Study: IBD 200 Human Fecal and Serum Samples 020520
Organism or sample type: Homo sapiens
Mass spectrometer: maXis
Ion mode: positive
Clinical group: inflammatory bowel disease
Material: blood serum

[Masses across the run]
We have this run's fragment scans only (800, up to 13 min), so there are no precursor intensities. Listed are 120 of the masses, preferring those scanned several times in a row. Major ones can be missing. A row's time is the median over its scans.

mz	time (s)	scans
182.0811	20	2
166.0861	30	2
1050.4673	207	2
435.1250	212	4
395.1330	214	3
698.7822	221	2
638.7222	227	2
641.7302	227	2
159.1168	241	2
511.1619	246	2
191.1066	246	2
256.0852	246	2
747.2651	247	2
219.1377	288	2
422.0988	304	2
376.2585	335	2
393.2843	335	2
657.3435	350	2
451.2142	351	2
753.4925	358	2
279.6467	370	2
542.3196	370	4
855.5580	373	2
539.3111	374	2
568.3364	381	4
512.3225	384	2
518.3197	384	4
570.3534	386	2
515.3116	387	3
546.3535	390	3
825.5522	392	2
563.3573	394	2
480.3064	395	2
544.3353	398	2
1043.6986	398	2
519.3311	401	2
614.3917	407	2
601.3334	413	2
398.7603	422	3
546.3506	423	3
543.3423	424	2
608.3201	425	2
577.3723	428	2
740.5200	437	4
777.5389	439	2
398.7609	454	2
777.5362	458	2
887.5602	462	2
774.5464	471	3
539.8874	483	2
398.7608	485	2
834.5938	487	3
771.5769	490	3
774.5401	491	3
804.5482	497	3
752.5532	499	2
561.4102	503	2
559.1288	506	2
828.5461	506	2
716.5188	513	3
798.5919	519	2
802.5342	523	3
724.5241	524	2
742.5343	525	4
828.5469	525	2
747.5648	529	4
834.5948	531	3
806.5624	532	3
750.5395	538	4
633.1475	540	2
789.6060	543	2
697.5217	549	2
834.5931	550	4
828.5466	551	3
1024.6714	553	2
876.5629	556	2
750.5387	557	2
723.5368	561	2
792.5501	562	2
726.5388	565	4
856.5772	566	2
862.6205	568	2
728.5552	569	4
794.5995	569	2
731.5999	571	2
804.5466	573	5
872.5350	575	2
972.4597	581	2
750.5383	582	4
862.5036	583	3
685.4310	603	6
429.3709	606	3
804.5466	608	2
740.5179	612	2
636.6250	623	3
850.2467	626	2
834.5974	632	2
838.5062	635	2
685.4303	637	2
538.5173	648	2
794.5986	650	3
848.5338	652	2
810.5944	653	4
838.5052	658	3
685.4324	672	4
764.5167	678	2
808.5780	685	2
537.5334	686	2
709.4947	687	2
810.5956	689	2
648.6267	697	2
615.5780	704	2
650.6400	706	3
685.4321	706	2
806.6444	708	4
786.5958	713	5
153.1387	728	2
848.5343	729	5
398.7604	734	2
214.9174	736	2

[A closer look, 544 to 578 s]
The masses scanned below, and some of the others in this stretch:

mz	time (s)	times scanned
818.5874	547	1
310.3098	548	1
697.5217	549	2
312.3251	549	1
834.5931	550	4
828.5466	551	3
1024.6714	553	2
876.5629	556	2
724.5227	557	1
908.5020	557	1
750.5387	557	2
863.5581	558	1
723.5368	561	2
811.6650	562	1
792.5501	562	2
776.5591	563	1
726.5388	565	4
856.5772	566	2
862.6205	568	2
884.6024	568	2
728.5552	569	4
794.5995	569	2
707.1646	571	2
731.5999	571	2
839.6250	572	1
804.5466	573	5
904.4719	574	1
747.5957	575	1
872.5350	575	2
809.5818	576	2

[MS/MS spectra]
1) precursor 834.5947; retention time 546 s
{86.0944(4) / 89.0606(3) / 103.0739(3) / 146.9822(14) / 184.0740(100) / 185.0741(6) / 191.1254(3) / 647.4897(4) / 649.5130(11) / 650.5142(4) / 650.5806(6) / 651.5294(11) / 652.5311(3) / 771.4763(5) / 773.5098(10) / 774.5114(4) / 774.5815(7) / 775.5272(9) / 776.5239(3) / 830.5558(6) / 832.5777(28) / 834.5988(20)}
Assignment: Likely the lipid PC 40:6 (C48H84NO8P, [M+H]+). (p = 0.75).
Peak formulas, by exact mass: m/z 834.5988 C48H85NO8P+ (precursor) | m/z 774.5815 C46H81NO6P+ (C2H4O2 lost) | m/z 649.5130 C42H67NO4+•

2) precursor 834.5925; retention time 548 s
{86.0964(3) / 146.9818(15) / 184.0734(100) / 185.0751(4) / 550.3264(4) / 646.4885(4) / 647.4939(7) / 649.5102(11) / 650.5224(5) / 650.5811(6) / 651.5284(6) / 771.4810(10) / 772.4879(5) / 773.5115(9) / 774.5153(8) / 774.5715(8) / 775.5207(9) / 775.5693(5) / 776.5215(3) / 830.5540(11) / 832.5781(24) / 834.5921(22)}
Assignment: [M+H]+ of PC 40:6, C48H84NO8P. (p = 0.92).
Peak formulas, by exact mass: m/z 775.5693 C46H80O7P+ (C2H5NO lost)

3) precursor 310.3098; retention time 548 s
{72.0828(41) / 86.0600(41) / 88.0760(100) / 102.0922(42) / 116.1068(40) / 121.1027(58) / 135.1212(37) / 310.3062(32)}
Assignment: Ion formula probably C20H40NO+. (p = 0.87).
Peak formulas, by exact mass: m/z 121.1027 C9H13+ | m/z 116.1068 C6H14NO+ (C14H26 lost) | m/z 102.0922 C5H12NO+ | m/z 88.0760 C4H10NO+ | m/z 86.0600 C4H8NO+

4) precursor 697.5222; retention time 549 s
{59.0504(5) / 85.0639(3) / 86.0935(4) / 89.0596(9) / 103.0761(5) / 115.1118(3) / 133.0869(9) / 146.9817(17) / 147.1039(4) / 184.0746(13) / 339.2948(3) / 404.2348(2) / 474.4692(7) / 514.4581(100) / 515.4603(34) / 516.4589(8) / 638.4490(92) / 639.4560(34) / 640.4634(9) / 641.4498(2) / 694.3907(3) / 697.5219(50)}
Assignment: Ion C37H75N2NaO6P+, likely [M+Na]+ of C37H75N2O6P; structure open. (p = 0.97). Class: Sphingolipids.
Peak formulas, by exact mass: m/z 697.5219 C37H75N2NaO6P+ (precursor) | m/z 103.0761 C5H11O2+ | m/z 59.0504 C3H7O+

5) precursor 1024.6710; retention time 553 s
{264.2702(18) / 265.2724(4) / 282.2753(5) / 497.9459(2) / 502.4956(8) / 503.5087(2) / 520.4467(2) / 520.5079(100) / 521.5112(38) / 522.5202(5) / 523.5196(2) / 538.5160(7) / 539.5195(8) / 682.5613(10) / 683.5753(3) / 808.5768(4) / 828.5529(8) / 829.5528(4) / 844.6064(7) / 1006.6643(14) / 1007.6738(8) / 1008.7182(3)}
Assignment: Ion formula C52H98NO18+; adduct and structure open. This scan alone may not settle the call. Much of the strong signal is not assigned to this ion.

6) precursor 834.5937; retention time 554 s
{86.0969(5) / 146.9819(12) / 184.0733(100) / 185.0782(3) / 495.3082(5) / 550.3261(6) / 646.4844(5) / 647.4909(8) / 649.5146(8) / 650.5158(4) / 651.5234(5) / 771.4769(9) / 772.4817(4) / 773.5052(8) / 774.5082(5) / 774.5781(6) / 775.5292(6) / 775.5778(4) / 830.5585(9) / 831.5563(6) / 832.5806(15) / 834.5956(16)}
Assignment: Likely the lipid PC 40:6 (C48H84NO8P, [M+H]+). (p = 0.76).
Peak formulas, by exact mass: m/z 834.5956 C48H85NO8P+ (precursor) | m/z 775.5292 C45H76O8P+ (C3H9N lost) | m/z 646.4844 C35H69NO7P+ (C13H16O lost) | m/z 495.3082 C24H48O8P+ | m/z 86.0969 C5H12N+

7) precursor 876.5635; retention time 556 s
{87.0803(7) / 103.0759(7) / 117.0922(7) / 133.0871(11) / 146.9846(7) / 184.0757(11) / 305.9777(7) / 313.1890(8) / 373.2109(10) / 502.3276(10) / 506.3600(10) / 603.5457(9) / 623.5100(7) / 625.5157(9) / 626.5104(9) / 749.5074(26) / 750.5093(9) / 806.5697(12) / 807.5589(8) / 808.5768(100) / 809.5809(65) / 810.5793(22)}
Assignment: Fragments with one fitting formula: 133.0871 C6H13O3+, 117.0922 C6H13O2+, 103.0759 C5H11O2+. No formula scored well. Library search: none.

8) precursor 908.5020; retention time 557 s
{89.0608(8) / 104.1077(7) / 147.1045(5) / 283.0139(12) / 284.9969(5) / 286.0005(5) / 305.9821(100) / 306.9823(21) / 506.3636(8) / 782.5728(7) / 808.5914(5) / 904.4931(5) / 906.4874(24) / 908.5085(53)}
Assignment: Fragments with one fitting formula: 104.1077 C5H14NO+, 89.0608 C4H9O2+. No formula scored well. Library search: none.

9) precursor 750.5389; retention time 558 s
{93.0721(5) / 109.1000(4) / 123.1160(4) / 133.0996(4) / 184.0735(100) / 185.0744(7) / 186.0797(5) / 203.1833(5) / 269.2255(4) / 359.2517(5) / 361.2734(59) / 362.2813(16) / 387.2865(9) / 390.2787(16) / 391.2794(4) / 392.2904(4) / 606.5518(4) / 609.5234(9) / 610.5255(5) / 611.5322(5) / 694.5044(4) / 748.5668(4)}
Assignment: Ion formula C43H77NO7P+; adduct and structure open. (p = 0.96). Class: Glycerophospholipids.
Peak formulas, by exact mass: m/z 610.5255 C40H68NO3+ (C3H9O4P lost) | m/z 390.2787 C20H41NO4P+

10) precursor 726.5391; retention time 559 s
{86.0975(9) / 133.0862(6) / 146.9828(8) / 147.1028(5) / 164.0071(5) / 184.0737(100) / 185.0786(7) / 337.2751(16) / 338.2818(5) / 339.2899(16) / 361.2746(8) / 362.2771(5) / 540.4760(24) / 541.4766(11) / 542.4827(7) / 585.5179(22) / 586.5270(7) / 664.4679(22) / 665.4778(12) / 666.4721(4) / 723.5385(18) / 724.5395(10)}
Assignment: Ion formula probably C41H77NO7P+. (p = 0.76). Class: Glycerophospholipids.
Peak formulas, by exact mass: m/z 361.2746 C23H37O3+ | m/z 339.2899 C21H39O3+ | m/z 337.2751 C21H37O3+ | m/z 147.1028 C7H15O3+ | m/z 86.0975 C5H12N+

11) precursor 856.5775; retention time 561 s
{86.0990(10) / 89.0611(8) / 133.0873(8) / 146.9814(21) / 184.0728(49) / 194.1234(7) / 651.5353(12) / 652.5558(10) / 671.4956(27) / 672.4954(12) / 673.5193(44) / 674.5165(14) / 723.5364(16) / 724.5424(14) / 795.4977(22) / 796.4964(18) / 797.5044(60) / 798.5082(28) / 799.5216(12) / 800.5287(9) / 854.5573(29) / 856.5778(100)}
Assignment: Neutral losses: C5H8O4 to 724.5424. Fragments with one fitting formula: 133.0873 C6H13O3+. No formula scored well. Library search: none.

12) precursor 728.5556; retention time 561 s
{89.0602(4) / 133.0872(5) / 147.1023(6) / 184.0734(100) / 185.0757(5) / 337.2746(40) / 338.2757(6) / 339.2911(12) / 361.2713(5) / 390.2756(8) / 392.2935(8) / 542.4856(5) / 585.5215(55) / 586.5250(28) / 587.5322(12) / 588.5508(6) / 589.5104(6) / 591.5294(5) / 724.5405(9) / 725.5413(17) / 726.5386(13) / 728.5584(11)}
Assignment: Ion formula C41H79NO7P+; adduct and structure open. (p = 0.99). Class: Glycerophospholipids.
Peak formulas, by exact mass: m/z 728.5584 C41H79NO7P+ (precursor) | m/z 588.5508 C35H75NO3P+ (C6H4O4 lost) | m/z 586.5250 C38H68NO3+ | m/z 392.2935 C20H43NO4P+ | m/z 339.2911 C21H39O3+ | m/z 337.2746 C21H37O3+ | m/z 147.1023 C7H15O3+

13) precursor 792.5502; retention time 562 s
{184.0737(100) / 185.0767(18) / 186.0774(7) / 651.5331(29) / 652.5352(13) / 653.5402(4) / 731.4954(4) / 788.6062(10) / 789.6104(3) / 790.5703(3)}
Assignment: Ion formula C45H79NO8P+; adduct and structure open. (p = 0.97) Class: Glycerophospholipids.

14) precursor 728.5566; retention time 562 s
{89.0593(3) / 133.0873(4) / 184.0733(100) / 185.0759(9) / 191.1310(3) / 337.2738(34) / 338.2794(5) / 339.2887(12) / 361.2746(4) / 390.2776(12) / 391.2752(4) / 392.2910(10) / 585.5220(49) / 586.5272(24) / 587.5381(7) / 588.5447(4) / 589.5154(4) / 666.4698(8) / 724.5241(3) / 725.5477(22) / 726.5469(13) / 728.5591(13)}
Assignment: Ion formula C41H79NO7P+; adduct and structure open. (p = 0.99). Class: Glycerophospholipids.
Peak formulas, by exact mass: m/z 728.5591 C41H79NO7P+ (precursor) | m/z 390.2776 C20H41NO4P+ | m/z 361.2746 C23H37O3+ | m/z 337.2738 C21H37O3+

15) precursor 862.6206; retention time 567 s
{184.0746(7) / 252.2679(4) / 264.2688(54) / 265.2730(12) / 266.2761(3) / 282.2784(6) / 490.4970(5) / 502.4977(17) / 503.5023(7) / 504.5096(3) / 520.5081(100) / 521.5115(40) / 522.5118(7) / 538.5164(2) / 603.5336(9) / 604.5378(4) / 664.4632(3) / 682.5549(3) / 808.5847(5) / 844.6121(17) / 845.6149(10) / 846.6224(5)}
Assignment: C46H87NO13, seen as [M+H]+: Hex2Cer 18:1;O2/16:0. Belongs to dihexosylceramide.
Peak formulas, by exact mass: m/z 264.2688 C18H34N+

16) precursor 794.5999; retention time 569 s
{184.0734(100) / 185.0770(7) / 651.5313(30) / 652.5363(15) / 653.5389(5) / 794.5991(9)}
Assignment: [M+H]+ of PC O-38:5, C46H84NO7P (rule-based lipid annotation). Sum composition; the individual chains are not resolved.

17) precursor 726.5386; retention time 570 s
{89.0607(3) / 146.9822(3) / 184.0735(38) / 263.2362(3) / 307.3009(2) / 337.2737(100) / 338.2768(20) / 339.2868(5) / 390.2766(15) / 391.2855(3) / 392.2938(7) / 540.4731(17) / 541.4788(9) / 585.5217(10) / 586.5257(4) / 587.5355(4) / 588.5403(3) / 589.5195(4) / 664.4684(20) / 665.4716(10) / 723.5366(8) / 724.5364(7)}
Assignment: Ion formula C41H77NO7P+; adduct and structure open. (p = 0.98). Class: Glycerophospholipids.
Peak formulas, by exact mass: m/z 540.4731 C40H60+• | m/z 392.2938 C20H43NO4P+ | m/z 390.2766 C24H38O4+• | m/z 337.2737 C21H37O3+

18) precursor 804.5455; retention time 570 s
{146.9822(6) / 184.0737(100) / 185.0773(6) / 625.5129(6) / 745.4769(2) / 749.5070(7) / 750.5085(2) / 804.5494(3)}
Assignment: [M+H]+ of PC 38:7, C46H78NO8P. (p = 0.92)

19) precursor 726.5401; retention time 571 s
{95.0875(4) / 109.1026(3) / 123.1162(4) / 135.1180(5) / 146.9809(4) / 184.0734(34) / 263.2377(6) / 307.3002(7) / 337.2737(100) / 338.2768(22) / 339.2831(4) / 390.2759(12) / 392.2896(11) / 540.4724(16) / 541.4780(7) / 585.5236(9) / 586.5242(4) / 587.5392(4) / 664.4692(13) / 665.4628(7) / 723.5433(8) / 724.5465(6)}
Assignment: Ion formula C41H77NO7P+; adduct and structure open.

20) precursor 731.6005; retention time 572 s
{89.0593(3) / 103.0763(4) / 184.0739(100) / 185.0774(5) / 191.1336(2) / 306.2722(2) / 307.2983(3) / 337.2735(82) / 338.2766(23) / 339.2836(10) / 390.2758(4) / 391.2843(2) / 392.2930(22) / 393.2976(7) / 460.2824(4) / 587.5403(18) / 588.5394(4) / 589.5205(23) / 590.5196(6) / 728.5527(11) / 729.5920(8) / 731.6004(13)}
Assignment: Fragments are those of a sphingomyelin. Mass fits SM 36:1;O2, C41H83N2O6P, as [M+H]+.
Peak formulas, by exact mass: m/z 588.5394 C38H70NO3+ | m/z 392.2930 C20H43NO4P+

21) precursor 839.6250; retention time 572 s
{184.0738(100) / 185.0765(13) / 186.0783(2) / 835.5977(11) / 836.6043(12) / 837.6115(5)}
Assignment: Ion formula probably C47H88N2O8P+. This ion alone may not settle the call. (p = 0.65)

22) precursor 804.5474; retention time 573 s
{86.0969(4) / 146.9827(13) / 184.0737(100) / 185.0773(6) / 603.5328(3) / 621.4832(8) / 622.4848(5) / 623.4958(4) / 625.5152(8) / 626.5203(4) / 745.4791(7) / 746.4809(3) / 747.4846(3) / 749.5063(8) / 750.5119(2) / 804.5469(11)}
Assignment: [M+H]+ of PC 38:7, C46H78NO8P. (p = 0.93)

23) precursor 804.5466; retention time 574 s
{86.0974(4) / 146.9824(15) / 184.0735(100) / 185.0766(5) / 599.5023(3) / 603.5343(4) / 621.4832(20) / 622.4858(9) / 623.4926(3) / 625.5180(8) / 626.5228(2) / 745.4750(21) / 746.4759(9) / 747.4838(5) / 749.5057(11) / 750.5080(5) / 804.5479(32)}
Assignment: [M+H]+ of PC 38:7, C46H78NO8P. (p = 0.93).
Peak formulas, by exact mass: m/z 749.5057 C42H72NO8P+• | m/z 86.0974 C5H12N+

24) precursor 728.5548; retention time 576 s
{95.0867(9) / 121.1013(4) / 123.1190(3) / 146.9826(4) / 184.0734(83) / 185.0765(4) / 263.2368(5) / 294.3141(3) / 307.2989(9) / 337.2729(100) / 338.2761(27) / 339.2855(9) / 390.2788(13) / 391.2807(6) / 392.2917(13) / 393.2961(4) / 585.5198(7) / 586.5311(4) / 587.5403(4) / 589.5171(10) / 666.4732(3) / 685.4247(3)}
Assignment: Ion formula C41H79NO7P+; adduct and structure open. This scan alone may not settle the call.

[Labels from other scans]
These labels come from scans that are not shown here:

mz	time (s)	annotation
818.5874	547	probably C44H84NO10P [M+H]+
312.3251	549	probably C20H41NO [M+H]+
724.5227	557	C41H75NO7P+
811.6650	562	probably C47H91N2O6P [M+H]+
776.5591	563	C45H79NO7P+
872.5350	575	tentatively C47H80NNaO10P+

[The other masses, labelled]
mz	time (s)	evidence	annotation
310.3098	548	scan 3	tentatively C20H40NO+
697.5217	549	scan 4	probably C37H75N2O6P [M+Na]+
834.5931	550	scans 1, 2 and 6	likely PC 40:6, C48H84NO8P [M+H]+
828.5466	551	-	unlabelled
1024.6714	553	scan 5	probably C52H98NO18+ (the spectrum may be mixed)
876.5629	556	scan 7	unlabelled
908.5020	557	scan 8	unlabelled
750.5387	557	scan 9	C43H77NO7P+
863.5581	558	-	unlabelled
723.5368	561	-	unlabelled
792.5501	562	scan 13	C45H79NO8P+
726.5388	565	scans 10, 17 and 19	tentatively C41H77NO7P+
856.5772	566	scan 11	unlabelled
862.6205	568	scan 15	putatively Hex2Cer 18:1;O2/16:0, C46H87NO13 [M+H]+
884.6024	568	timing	probably [M+Na]+ of the molecule that gives 862.6205 (putatively Hex2Cer 18:1;O2/16:0)
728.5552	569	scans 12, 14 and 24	C41H79NO7P+
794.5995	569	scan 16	PC O-38:5, C46H84NO7P [M+H]+
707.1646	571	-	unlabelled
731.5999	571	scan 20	SM 36:1;O2, C41H83N2O6P [M+H]+
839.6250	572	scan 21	tentatively C47H88N2O8P+
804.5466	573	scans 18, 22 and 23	PC 38:7, C46H78NO8P [M+H]+
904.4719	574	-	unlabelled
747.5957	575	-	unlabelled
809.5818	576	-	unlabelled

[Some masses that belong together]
- At 568 s, 2 masses probably come from one molecule, putatively Hex2Cer 18:1;O2/16:0 (C46H87NO13): 862.6205 [M+H]+ and 884.6024 [M+Na]+.